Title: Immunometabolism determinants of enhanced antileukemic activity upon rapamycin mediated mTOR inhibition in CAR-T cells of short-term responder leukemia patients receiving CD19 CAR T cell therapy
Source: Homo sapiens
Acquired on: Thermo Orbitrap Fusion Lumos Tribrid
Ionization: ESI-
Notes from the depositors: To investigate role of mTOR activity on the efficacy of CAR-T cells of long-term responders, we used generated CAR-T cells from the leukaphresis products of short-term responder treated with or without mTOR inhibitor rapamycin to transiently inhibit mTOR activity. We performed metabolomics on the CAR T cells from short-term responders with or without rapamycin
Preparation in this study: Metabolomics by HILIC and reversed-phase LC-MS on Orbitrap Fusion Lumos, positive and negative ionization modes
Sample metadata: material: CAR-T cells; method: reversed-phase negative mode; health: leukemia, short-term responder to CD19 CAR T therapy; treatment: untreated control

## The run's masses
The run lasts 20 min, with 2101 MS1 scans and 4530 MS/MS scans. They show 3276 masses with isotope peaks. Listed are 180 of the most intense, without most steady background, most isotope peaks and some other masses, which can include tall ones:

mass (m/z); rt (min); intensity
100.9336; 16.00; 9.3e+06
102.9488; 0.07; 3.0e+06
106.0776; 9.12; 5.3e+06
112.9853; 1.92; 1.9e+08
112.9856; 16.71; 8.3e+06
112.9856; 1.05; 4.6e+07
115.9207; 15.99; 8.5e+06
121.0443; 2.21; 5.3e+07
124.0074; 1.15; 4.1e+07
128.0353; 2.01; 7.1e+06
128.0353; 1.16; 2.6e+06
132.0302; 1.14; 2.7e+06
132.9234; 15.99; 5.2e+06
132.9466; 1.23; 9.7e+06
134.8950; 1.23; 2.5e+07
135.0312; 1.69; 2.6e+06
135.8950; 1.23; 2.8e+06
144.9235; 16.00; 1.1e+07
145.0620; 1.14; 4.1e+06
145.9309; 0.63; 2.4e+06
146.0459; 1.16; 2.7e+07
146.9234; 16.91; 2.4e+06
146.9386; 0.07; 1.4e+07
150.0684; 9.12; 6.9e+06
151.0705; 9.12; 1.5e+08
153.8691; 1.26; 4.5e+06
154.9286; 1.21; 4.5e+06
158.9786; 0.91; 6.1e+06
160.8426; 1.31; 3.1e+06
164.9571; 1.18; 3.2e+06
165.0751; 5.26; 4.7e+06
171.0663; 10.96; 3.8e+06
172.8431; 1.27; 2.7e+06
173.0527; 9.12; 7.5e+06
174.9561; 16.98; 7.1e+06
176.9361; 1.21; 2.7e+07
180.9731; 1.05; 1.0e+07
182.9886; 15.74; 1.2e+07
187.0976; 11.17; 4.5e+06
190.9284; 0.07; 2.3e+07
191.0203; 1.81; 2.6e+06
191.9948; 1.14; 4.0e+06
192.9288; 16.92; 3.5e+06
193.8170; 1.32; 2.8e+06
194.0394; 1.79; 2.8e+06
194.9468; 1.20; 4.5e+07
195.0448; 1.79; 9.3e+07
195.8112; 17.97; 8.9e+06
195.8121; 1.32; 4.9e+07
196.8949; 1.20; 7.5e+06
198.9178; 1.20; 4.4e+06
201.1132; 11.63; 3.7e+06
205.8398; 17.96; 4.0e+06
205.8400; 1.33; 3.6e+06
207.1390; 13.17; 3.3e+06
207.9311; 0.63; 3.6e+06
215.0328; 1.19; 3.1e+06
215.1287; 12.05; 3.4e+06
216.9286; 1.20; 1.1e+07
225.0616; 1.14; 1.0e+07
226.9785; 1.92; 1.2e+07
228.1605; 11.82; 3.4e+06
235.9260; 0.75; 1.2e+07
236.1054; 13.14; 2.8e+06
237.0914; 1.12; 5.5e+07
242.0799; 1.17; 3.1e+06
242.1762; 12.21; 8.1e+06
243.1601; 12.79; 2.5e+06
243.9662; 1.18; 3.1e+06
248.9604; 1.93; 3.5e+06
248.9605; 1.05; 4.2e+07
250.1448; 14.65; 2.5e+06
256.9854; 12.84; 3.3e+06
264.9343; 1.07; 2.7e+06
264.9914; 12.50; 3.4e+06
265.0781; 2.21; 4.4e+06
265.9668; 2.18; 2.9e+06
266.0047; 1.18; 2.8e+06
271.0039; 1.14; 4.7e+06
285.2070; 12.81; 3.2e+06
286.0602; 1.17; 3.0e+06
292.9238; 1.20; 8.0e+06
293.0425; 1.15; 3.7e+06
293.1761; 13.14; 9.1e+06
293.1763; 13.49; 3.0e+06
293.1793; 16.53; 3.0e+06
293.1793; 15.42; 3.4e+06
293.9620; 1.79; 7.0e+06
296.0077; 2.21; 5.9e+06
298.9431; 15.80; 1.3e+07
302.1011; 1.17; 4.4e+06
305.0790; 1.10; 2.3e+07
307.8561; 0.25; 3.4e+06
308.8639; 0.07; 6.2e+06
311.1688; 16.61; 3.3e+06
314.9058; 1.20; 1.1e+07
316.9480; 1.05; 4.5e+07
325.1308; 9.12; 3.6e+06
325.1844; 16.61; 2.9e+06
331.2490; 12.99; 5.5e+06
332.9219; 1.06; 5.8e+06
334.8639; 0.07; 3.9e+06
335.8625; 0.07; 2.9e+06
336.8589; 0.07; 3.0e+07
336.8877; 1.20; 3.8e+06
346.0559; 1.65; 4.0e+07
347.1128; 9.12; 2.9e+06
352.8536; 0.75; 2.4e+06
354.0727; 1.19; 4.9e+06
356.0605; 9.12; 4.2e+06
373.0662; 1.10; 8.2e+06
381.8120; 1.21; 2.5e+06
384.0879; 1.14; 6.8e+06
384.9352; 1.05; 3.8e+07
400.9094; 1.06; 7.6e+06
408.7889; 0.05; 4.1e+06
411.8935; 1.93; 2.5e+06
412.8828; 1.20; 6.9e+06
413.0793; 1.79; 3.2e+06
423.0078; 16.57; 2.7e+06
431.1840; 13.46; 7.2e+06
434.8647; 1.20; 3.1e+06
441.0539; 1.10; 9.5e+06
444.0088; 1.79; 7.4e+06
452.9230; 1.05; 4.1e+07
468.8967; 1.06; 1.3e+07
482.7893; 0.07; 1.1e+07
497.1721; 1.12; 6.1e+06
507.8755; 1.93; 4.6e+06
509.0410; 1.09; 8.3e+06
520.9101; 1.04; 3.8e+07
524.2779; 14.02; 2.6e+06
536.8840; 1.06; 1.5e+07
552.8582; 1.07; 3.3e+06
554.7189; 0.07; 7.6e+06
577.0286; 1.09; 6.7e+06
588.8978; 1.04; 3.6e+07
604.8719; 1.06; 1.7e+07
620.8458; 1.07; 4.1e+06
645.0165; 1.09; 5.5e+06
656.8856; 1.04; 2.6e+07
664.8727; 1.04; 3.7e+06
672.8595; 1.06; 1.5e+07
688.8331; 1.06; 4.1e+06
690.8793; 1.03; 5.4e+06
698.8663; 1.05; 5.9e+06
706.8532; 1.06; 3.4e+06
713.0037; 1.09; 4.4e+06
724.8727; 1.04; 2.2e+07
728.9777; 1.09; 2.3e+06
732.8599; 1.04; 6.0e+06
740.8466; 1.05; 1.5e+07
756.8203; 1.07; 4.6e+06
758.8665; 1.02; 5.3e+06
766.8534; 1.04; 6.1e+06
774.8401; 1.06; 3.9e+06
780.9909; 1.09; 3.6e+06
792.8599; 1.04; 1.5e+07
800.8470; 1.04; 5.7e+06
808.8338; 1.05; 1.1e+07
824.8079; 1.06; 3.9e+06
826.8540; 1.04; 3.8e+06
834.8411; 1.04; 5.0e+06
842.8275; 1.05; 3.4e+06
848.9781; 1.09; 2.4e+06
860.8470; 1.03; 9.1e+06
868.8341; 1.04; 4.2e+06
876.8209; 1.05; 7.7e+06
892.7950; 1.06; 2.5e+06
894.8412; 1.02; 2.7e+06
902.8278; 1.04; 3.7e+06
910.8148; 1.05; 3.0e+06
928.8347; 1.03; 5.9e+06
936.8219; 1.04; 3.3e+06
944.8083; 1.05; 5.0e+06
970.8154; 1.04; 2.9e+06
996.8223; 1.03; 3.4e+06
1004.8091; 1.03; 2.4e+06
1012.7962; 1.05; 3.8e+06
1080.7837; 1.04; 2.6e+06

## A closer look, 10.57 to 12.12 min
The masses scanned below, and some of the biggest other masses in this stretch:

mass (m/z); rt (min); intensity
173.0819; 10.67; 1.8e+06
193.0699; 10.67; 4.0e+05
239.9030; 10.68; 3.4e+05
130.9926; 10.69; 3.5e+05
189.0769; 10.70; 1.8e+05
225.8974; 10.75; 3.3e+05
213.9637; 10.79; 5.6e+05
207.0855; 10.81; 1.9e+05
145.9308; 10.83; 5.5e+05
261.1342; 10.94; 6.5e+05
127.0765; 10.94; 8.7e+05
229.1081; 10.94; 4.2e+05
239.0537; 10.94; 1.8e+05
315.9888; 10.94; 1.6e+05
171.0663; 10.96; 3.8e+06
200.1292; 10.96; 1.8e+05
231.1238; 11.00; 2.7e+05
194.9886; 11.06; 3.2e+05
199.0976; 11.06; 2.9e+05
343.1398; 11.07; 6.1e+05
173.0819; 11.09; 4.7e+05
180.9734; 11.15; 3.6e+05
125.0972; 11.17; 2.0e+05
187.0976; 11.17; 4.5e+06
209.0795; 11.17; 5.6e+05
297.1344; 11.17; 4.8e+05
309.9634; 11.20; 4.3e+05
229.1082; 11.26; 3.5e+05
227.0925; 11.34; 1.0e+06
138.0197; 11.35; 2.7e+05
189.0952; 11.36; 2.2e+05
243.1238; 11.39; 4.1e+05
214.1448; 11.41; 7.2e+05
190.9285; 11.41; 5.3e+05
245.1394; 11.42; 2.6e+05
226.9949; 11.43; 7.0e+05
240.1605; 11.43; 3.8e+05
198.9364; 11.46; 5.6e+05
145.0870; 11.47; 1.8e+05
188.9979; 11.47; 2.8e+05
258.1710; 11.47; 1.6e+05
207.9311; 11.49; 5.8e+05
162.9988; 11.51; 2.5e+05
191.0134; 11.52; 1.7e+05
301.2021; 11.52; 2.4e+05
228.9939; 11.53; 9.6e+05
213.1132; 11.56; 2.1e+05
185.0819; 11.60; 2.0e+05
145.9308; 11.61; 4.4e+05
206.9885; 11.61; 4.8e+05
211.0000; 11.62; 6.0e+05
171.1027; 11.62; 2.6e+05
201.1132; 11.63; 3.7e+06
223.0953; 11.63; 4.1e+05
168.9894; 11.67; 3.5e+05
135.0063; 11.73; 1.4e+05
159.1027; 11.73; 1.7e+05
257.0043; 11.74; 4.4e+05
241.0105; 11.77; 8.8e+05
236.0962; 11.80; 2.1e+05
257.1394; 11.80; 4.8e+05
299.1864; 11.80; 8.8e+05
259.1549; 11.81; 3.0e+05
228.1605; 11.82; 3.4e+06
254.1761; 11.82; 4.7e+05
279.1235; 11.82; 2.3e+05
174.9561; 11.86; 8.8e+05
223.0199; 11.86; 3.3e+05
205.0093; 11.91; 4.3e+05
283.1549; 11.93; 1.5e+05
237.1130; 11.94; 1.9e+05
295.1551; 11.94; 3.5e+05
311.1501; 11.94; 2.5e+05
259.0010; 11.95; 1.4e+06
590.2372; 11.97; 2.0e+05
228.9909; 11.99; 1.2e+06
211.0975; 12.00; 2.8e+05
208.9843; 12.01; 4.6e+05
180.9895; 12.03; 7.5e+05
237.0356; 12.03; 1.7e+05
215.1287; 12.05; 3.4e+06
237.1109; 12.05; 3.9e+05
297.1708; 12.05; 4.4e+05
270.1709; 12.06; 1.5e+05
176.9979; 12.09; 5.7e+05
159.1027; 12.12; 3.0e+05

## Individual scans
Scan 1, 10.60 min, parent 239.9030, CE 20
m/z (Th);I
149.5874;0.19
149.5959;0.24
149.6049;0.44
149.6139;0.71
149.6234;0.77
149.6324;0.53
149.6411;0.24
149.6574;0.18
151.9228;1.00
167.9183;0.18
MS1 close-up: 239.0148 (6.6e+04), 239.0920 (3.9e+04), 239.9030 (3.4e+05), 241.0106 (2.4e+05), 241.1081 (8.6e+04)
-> Likely iron adduct ion: FeC3H4O7S-. This scan alone may not settle the call. Confidence 0.78.

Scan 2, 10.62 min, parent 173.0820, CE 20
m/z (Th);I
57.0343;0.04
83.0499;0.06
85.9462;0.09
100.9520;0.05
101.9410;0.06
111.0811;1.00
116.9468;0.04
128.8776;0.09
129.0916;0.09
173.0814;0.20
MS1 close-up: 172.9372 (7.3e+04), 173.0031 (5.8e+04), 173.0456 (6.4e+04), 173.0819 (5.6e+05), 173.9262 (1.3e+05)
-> Likely formula C8H14O4 ([M-H]-, ion C8H13O4-). This scan alone may not settle the call. Confidence 0.92.
Peaks:
- 57.0343 = C3H5O-
- 83.0499 = C5H7O- loss of C3H6O3
- 111.0811 = C7H11O- loss of CH2O3
- 129.0916 = C7H13O2- loss of CO2
- 173.0814 = C8H13O4- (precursor)

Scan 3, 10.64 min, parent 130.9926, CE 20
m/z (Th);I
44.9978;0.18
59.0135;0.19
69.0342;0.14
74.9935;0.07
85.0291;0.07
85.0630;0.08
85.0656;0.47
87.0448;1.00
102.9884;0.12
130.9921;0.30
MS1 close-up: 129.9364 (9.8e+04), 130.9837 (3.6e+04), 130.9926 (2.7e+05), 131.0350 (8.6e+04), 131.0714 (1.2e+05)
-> No formula scored well. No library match. The spectrum may be mixed.

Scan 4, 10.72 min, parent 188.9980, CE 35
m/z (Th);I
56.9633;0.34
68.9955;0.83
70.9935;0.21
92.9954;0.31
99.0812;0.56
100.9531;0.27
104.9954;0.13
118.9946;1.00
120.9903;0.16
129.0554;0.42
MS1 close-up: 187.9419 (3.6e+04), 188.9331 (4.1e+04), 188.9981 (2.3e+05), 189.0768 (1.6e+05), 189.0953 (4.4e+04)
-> Best ion formula, uncertain: C5H2F5O2-. Confidence 0.51. The spectrum may be mixed.
Peaks:
- 68.9955 = CF3-
- 70.9935 = C3FO-
- 92.9954 = C3F3- loss of C2H2F2O2
- 104.9954 = C4F3- loss of CH2F2O2
- 118.9946 = C4HF2O2- loss of CHF3
- 120.9903 = C4F3O- loss of CH2F2O

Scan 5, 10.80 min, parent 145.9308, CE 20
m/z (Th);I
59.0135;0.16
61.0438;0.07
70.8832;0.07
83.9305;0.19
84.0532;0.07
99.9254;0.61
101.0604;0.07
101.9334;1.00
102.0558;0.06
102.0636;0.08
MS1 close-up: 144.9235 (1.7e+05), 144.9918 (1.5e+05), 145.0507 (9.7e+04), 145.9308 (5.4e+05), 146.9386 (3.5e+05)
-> Likely inorganic or metal-containing ion. Confidence 0.80.

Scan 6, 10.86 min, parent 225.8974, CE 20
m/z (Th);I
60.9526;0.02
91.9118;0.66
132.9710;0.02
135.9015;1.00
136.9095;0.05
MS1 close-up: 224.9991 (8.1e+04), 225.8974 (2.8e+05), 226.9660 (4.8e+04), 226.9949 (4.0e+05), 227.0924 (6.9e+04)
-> Likely inorganic or metal-containing ion. Confidence 0.80.

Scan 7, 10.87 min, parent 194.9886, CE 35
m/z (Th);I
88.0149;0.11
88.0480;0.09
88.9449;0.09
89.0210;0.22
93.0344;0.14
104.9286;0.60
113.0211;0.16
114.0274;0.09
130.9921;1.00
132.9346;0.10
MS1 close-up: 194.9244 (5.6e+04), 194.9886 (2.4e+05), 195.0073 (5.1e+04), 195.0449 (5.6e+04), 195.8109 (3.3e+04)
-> Likely formula C4H2F6O2 ([M-H]-, ion C4HF6O2-). Some main peaks are unassigned, so the spectrum may be mixed.

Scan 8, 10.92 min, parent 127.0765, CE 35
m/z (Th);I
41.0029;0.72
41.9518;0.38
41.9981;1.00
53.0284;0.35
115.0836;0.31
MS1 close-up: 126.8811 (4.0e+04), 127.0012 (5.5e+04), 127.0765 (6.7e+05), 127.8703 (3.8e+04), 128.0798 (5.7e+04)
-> Ion formula C7H11O2-; adduct and structure open. Some main peaks are unassigned, so the spectrum may be mixed.

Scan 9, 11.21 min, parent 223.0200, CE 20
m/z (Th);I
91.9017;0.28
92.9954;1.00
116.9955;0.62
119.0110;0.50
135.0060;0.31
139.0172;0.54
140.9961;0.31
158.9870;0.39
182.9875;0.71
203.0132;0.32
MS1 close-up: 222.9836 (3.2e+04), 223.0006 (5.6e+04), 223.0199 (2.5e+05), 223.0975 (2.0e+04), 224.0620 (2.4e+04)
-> Best ion formula, uncertain: C6H5F6O2-. Confidence 0.61.
Peaks:
- 92.9954 = C3F3-
- 116.9955 = C5F3-
- 119.0110 = C5H2F3-
- 135.0060 = C5H2F3O-
- 139.0172 = C5H3F4- loss of CH2F2O2
- 140.9961 = C4HF4O- loss of C2H4F2O
- 158.9870 = C4F5O- loss of C2H5FO
- 182.9875 = C3HF6O2- loss of C3H4
- 203.0132 = C6H4F5O2- loss of HF

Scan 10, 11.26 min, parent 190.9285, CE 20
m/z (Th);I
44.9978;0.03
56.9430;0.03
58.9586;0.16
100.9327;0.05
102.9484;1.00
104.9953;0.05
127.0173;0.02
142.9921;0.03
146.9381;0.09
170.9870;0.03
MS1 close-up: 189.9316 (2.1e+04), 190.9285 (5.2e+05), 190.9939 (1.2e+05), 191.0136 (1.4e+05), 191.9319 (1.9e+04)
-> Likely inorganic or metal-containing ion. Confidence 0.80.

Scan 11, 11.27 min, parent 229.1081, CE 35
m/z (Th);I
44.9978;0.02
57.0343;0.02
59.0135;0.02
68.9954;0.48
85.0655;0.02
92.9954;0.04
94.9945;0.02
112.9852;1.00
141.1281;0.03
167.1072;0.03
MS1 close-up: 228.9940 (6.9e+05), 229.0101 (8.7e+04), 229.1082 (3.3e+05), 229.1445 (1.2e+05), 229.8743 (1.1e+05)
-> Best ion formula, uncertain: C11H17O5-. Some main peaks are unassigned, so the spectrum may be mixed. The spectrum may be mixed.

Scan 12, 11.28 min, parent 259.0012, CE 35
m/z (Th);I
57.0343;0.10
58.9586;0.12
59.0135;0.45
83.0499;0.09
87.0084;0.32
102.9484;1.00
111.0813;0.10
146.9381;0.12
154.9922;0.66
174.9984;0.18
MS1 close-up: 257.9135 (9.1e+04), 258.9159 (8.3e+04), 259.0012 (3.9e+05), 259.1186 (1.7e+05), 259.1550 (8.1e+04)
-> No formula scored well. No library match. The spectrum may be mixed.

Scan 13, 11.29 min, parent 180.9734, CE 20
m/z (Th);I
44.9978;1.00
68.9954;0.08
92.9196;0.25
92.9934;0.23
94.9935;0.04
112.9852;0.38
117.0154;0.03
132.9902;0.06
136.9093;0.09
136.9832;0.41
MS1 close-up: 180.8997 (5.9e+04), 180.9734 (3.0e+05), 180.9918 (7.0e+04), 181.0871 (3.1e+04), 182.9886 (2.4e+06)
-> Likely inorganic or metal-containing ion. Confidence 0.80.

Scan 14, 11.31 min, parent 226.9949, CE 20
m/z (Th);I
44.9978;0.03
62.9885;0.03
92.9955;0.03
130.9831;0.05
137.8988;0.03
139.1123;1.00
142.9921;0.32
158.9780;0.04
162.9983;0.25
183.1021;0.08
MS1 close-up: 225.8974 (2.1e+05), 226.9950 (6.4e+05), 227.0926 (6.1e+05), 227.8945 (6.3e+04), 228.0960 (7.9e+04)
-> Ion formula C5H2F7O2-; adduct and structure open. Some main peaks are unassigned, so the spectrum may be mixed. The spectrum may be mixed.

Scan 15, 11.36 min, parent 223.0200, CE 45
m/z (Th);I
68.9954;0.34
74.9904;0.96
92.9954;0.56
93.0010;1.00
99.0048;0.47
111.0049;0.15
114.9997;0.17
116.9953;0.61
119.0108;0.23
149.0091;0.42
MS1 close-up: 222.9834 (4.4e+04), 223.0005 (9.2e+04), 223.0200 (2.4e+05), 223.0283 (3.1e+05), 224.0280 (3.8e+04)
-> Best ion formula, uncertain: C6H5F6O2-. This scan alone may not settle the call. The spectrum may be mixed.

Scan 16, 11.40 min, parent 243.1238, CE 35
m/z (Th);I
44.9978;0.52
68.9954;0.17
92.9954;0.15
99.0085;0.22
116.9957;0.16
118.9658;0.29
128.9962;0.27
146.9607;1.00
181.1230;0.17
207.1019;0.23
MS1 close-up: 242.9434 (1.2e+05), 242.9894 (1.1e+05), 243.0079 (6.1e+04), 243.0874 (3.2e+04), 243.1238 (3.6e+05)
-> Ion formula C12H19O5-; adduct and structure open. Some main peaks are unassigned, so the spectrum may be mixed. The spectrum may be mixed.

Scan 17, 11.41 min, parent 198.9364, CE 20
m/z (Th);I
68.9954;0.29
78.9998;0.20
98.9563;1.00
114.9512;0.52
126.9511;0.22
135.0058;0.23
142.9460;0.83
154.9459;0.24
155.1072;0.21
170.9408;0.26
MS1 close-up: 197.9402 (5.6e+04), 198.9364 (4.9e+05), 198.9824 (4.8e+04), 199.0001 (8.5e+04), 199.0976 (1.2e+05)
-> Likely inorganic or metal-containing ion. Confidence 0.80.

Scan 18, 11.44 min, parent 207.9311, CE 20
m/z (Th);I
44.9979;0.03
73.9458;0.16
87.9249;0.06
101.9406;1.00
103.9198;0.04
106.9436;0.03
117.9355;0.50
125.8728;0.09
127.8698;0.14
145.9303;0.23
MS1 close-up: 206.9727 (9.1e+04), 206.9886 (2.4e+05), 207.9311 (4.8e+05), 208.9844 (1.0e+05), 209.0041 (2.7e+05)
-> Likely inorganic or metal-containing ion. Confidence 0.80.

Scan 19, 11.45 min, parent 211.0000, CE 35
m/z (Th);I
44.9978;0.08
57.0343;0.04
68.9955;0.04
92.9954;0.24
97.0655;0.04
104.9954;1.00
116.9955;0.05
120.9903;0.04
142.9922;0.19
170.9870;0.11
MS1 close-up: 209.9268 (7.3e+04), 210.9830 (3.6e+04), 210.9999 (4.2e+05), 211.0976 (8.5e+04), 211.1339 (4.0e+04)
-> Best ion formula, uncertain: C5H2F7O-. Confidence 0.86.
Peaks:
- 68.9955 = CF3-
- 92.9954 = C3F3-
- 104.9954 = C4F3-
- 116.9955 = C2HF4O- loss of C3HF3
- 142.9922 = C4F5- loss of CH2F2O

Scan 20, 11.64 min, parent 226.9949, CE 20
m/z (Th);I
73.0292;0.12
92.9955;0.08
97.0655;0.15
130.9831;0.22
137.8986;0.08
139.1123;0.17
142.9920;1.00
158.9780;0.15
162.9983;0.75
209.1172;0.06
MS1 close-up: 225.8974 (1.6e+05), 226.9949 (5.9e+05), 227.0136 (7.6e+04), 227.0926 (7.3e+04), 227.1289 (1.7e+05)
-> Ion formula C5H2F7O2-; adduct and structure open. Confidence 0.99.
Peaks:
- 92.9955 = C3F3-
- 142.9920 = C4F5- loss of CH2F2O2
- 162.9983 = C4HF6- loss of CHFO2

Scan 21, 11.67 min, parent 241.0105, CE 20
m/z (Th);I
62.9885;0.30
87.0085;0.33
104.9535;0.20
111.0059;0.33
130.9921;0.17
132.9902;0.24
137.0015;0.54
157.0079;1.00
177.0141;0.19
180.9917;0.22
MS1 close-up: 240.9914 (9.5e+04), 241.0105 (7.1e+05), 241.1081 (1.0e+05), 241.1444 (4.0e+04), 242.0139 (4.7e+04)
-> Ion formula C6H4F7O2-; adduct and structure open. Confidence 0.99.
Peaks:
- 62.9885 = CFO2-
- 111.0059 = C3H2F3O-
- 137.0015 = C5HF4-
- 157.0079 = C5H2F5- loss of CH2F2O2
- 177.0141 = C5H3F6- loss of CHFO2

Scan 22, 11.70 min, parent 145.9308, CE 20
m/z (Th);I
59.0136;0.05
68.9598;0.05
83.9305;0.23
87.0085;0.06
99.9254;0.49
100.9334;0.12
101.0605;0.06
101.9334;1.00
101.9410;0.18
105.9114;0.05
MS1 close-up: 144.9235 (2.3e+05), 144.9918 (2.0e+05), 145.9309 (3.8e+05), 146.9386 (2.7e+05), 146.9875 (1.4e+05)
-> Likely inorganic or metal-containing ion. Confidence 0.80.

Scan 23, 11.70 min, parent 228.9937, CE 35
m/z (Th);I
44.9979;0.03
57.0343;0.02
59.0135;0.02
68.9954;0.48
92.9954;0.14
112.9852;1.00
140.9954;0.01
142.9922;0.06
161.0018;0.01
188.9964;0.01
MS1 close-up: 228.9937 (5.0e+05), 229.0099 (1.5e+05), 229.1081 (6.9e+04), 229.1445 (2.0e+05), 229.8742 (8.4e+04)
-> Ion formula C4H3F6O4-; adduct and structure open. Confidence 0.99. Class: Organooxygen compounds.
Peaks:
- 68.9954 = CF3-
- 92.9954 = C3F3-
- 112.9852 = C2F3O2-
- 142.9922 = C4F5-

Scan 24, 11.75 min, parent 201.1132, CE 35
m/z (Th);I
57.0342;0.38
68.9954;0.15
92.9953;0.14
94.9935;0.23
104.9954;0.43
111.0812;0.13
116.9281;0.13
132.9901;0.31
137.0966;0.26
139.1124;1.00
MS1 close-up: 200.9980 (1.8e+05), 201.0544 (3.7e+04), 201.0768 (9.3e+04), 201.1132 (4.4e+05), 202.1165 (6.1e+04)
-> Likely formula C10H18O4 ([M-H]-, ion C10H17O4-). Confidence 0.96.
Peaks:
- 57.0342 = C3H5O-
- 111.0812 = C7H11O- loss of C3H6O3
- 137.0966 = C9H13O- loss of CH2O2 + H2O
- 139.1124 = C9H15O- loss of CH2O3

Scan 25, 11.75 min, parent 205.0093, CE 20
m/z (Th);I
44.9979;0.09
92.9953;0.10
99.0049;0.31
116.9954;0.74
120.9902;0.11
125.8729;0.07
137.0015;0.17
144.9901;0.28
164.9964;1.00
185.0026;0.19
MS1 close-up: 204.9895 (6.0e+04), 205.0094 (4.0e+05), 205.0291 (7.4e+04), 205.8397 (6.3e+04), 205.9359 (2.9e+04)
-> Ion formula C6H3F6O-; adduct and structure open. Confidence 0.93.
Peaks:
- 92.9953 = C3F3-
- 99.0049 = C5HF2-
- 116.9954 = C5F3-
- 120.9902 = C4F3O- loss of C2H3F3
- 137.0015 = C5HF4- loss of CH2F2O
- 185.0026 = C6H2F5O- loss of HF

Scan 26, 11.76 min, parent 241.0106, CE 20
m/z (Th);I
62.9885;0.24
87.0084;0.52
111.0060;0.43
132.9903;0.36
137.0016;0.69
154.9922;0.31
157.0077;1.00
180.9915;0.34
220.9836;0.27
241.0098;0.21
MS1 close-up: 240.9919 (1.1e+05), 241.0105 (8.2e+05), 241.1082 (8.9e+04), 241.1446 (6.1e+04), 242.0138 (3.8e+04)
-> Ion formula C6H4F7O2-; adduct and structure open. Confidence 0.99.
Peaks:
- 62.9885 = CFO2-
- 111.0060 = C3H2F3O-
- 137.0016 = C5HF4-
- 157.0077 = C5H2F5- loss of CH2F2O2
- 241.0098 = C6H4F7O2- (precursor)

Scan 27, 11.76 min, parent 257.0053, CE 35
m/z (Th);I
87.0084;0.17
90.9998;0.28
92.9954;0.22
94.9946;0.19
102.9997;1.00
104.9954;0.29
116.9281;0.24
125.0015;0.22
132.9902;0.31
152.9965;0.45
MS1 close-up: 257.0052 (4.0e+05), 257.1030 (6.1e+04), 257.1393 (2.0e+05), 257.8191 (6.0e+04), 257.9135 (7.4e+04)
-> Best ion formula, uncertain: C6H4F7O3-. Confidence 0.63. The spectrum may be mixed.
Peaks:
- 87.0084 = C3H3O3-
- 90.9998 = C3HF2O-
- 92.9954 = C3F3-
- 94.9946 = C2HF2O2-
- 102.9997 = C4HF2O-
- 104.9954 = C4F3-
- 132.9902 = C5F3O-
- 152.9965 = C5HF4O-

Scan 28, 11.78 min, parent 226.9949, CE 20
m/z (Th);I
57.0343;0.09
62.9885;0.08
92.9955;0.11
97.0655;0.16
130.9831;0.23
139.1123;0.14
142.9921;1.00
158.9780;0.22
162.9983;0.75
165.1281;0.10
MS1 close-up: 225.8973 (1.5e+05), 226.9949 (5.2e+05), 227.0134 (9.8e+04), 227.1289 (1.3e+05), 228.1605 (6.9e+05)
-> Ion formula C5H2F7O2-; adduct and structure open. Confidence 0.99.
Peaks:
- 62.9885 = CFO2-
- 92.9955 = C3F3-
- 142.9921 = C4F5- loss of CH2F2O2
- 162.9983 = C4HF6- loss of CHFO2

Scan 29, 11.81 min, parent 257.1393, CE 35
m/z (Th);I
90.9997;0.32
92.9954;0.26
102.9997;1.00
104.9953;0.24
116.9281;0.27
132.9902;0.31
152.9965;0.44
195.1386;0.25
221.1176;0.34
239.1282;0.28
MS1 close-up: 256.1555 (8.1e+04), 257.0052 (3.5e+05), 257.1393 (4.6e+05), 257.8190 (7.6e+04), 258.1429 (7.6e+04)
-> Ion formula C13H21O5-; adduct and structure open. Some main peaks are unassigned, so the spectrum may be mixed. The spectrum may be mixed.

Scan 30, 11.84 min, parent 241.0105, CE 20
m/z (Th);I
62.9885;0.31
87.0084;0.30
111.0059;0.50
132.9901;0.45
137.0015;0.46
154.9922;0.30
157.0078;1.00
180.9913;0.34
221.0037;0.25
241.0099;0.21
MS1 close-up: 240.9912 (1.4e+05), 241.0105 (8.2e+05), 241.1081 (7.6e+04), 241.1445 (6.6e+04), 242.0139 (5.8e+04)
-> Ion formula C6H4F7O2-; adduct and structure open. Confidence 0.99.
Peaks:
- 62.9885 = CFO2-
- 111.0059 = C3H2F3O-
- 137.0015 = C5HF4-
- 157.0078 = C5H2F5- loss of CH2F2O2
- 221.0037 = C6H3F6O2- loss of HF
- 241.0099 = C6H4F7O2- (precursor)

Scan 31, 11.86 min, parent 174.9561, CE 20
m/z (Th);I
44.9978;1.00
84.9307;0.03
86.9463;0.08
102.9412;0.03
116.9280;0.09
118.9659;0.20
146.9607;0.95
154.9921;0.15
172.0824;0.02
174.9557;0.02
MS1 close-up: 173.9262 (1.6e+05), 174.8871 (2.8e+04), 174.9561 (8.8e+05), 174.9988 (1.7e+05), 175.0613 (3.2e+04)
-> Likely inorganic or metal-containing ion. Confidence 0.80.

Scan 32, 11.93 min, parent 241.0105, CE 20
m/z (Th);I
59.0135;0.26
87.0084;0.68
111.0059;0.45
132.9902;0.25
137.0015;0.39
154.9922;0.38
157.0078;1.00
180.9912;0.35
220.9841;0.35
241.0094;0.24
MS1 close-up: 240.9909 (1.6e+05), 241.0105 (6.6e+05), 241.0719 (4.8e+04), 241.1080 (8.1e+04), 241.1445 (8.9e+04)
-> Ion formula C6H4F7O2-; adduct and structure open. Confidence 0.99.
Peaks:
- 59.0135 = C2H3O2-
- 111.0059 = C3H2F3O-
- 137.0015 = C5HF4-
- 157.0078 = C5H2F5- loss of CH2F2O2
- 241.0094 = C6H4F7O2- (precursor)

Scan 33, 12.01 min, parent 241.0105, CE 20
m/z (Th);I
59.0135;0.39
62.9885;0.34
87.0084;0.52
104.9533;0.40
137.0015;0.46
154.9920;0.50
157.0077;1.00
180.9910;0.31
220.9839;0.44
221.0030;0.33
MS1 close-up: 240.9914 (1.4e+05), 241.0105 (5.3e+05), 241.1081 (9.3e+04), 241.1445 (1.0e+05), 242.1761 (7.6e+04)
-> Ion formula C6H4F7O2-; adduct and structure open. Confidence 0.99.
Peaks:
- 59.0135 = C2H3O2-
- 62.9885 = CFO2-
- 137.0015 = C5HF4-
- 154.9920 = C5F5-
- 157.0077 = C5H2F5- loss of CH2F2O2
- 221.0030 = C6H3F6O2- loss of HF

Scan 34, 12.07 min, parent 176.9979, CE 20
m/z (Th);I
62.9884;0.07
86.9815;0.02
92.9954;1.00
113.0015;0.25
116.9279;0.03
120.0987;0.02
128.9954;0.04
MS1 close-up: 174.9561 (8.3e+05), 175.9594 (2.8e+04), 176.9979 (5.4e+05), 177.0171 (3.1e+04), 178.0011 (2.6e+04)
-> Ion formula C4H2F5O2-; adduct and structure open. Confidence 0.99.
Peaks:
- 62.9884 = CFO2-
- 92.9954 = C3F3- loss of CH2F2O2
- 113.0015 = C3HF4- loss of CHFO2

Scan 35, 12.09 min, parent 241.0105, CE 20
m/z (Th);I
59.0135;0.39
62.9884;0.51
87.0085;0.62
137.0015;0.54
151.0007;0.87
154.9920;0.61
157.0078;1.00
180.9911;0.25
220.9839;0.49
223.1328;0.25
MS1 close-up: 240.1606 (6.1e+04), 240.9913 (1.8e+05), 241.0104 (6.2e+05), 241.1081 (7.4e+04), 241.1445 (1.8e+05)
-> Ion formula C6H4F7O2-; adduct and structure open. Confidence 0.98.
Peaks:
- 59.0135 = C2H3O2-
- 62.9884 = CFO2-
- 137.0015 = C5HF4-
- 154.9920 = C5F5-
- 157.0078 = C5H2F5- loss of CH2F2O2

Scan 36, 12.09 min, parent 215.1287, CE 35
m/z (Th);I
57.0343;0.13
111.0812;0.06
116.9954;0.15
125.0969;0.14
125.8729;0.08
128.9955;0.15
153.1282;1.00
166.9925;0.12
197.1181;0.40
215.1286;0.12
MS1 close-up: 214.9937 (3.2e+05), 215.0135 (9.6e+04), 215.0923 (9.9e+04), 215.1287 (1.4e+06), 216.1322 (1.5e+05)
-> C11H20O4, [M-H]-: Undecanedioic acid or an isomer (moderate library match). O=C(O)CCCCCCCCCC(=O)O In shorthand, FA 11:1;O2.
Peaks:
- 57.0343 = C3H5O-
- 125.0969 = C8H13O- loss of C3H6O3
- 153.1282 = C10H17O- loss of CH2O3
- 197.1181 = C11H17O3- loss of H2O
- 215.1286 = C11H19O4- (precursor)

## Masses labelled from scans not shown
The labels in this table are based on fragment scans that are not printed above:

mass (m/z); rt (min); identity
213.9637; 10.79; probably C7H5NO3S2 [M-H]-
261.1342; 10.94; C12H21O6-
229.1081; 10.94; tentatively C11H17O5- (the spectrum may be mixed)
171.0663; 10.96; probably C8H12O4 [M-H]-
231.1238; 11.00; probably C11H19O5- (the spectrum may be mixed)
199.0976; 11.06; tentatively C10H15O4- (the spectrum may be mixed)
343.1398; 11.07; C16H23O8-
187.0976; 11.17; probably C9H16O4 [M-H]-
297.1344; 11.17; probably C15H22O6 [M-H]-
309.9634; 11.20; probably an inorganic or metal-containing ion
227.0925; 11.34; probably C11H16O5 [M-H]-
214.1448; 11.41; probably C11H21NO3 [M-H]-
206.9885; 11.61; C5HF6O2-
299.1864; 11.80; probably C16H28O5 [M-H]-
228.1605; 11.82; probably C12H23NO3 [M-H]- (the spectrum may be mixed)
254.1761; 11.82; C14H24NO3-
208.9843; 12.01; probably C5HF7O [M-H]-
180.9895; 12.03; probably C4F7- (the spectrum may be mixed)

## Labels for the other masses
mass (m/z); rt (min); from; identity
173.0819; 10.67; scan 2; probably C8H14O4 [M-H]-
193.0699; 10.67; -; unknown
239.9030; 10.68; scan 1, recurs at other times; probably an iron adduct ion (perhaps background, or a peak's tail)
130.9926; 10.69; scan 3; unknown
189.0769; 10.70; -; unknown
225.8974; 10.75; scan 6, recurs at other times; probably an inorganic or metal-containing ion (perhaps background, or a peak's tail)
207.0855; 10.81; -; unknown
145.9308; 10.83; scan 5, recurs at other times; probably an inorganic or metal-containing ion (perhaps background, or a peak's tail)
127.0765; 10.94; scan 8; probably C7H11O2- (the spectrum may be mixed)
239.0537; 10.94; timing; probably [M-H+HCOONa]- of the molecule that gives 171.0663 (C8H12O4)
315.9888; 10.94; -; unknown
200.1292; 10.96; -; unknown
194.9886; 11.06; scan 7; probably C4H2F6O2 [M-H]- (the spectrum may be mixed)
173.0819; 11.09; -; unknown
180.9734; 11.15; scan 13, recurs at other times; probably an inorganic or metal-containing ion (perhaps background, or a peak's tail)
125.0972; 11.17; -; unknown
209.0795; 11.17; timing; probably [M+Na-2H]- of the molecule that gives 187.0976 (C9H16O4)
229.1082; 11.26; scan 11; tentatively C11H17O5- (the spectrum may be mixed)
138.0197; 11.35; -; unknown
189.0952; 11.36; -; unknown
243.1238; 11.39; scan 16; probably C12H19O5- (the spectrum may be mixed)
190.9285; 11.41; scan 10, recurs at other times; probably an inorganic or metal-containing ion (perhaps background, or a peak's tail)
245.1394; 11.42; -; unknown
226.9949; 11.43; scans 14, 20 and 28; probably C5H2F7O2- (the spectrum may be mixed)
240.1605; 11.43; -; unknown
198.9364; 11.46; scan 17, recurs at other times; probably an inorganic or metal-containing ion (perhaps background, or a peak's tail)
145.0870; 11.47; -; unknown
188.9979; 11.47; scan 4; tentatively C5H2F5O2- (the spectrum may be mixed)
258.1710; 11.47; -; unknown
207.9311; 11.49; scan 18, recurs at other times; probably an inorganic or metal-containing ion (perhaps background, or a peak's tail)
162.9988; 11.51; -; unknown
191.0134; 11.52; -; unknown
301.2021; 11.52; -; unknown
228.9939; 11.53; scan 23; C4H3F6O4-
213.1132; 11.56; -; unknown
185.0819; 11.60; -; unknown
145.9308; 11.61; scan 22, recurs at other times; probably an inorganic or metal-containing ion (perhaps background, or a peak's tail)
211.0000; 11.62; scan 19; tentatively C5H2F7O-
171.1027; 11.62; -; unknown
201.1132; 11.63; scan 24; probably C10H18O4 [M-H]-
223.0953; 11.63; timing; probably [M+Na-2H]- of the molecule that gives 201.1132 (C10H18O4)
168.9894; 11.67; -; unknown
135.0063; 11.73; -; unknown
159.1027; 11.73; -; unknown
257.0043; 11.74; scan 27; tentatively C6H4F7O3- (the spectrum may be mixed)
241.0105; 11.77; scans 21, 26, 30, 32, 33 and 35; C6H4F7O2-
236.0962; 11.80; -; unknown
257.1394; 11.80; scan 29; probably C13H21O5- (the spectrum may be mixed)
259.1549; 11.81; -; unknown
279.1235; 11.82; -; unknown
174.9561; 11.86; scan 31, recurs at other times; probably an inorganic or metal-containing ion (perhaps background, or a peak's tail)
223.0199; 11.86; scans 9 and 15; tentatively C6H5F6O2-
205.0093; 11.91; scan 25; C6H3F6O-
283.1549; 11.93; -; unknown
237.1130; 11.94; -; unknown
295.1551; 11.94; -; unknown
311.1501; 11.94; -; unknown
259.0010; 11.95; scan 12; unknown
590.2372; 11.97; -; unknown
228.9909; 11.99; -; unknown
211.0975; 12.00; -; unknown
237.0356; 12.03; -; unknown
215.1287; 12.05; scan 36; tentatively Undecanedioic acid or an isomer, C11H20O4 [M-H]-
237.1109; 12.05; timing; probably [M+Na-2H]- of the molecule that gives 215.1287 (tentatively Undecanedioic acid or an isomer)
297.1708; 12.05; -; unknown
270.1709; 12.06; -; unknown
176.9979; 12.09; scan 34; C4H2F5O2-
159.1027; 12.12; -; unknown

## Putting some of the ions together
- At 10.96 min, 2 masses probably come from one molecule, C8H12O4: 171.0663 [M-H]- and 239.0537 [M-H+HCOONa]-.
- At 11.17 min, 2 masses probably come from one molecule, C9H16O4: 187.0976 [M-H]- and 209.0795 [M+Na-2H]-.
- At 11.63 min, 2 masses probably come from one molecule, C10H18O4: 201.1132 [M-H]- and 223.0953 [M+Na-2H]-.
- At 12.05 min, 2 masses probably come from one molecule, tentatively Undecanedioic acid or an isomer (C11H20O4): 215.1287 [M-H]- and 237.1109 [M+Na-2H]-.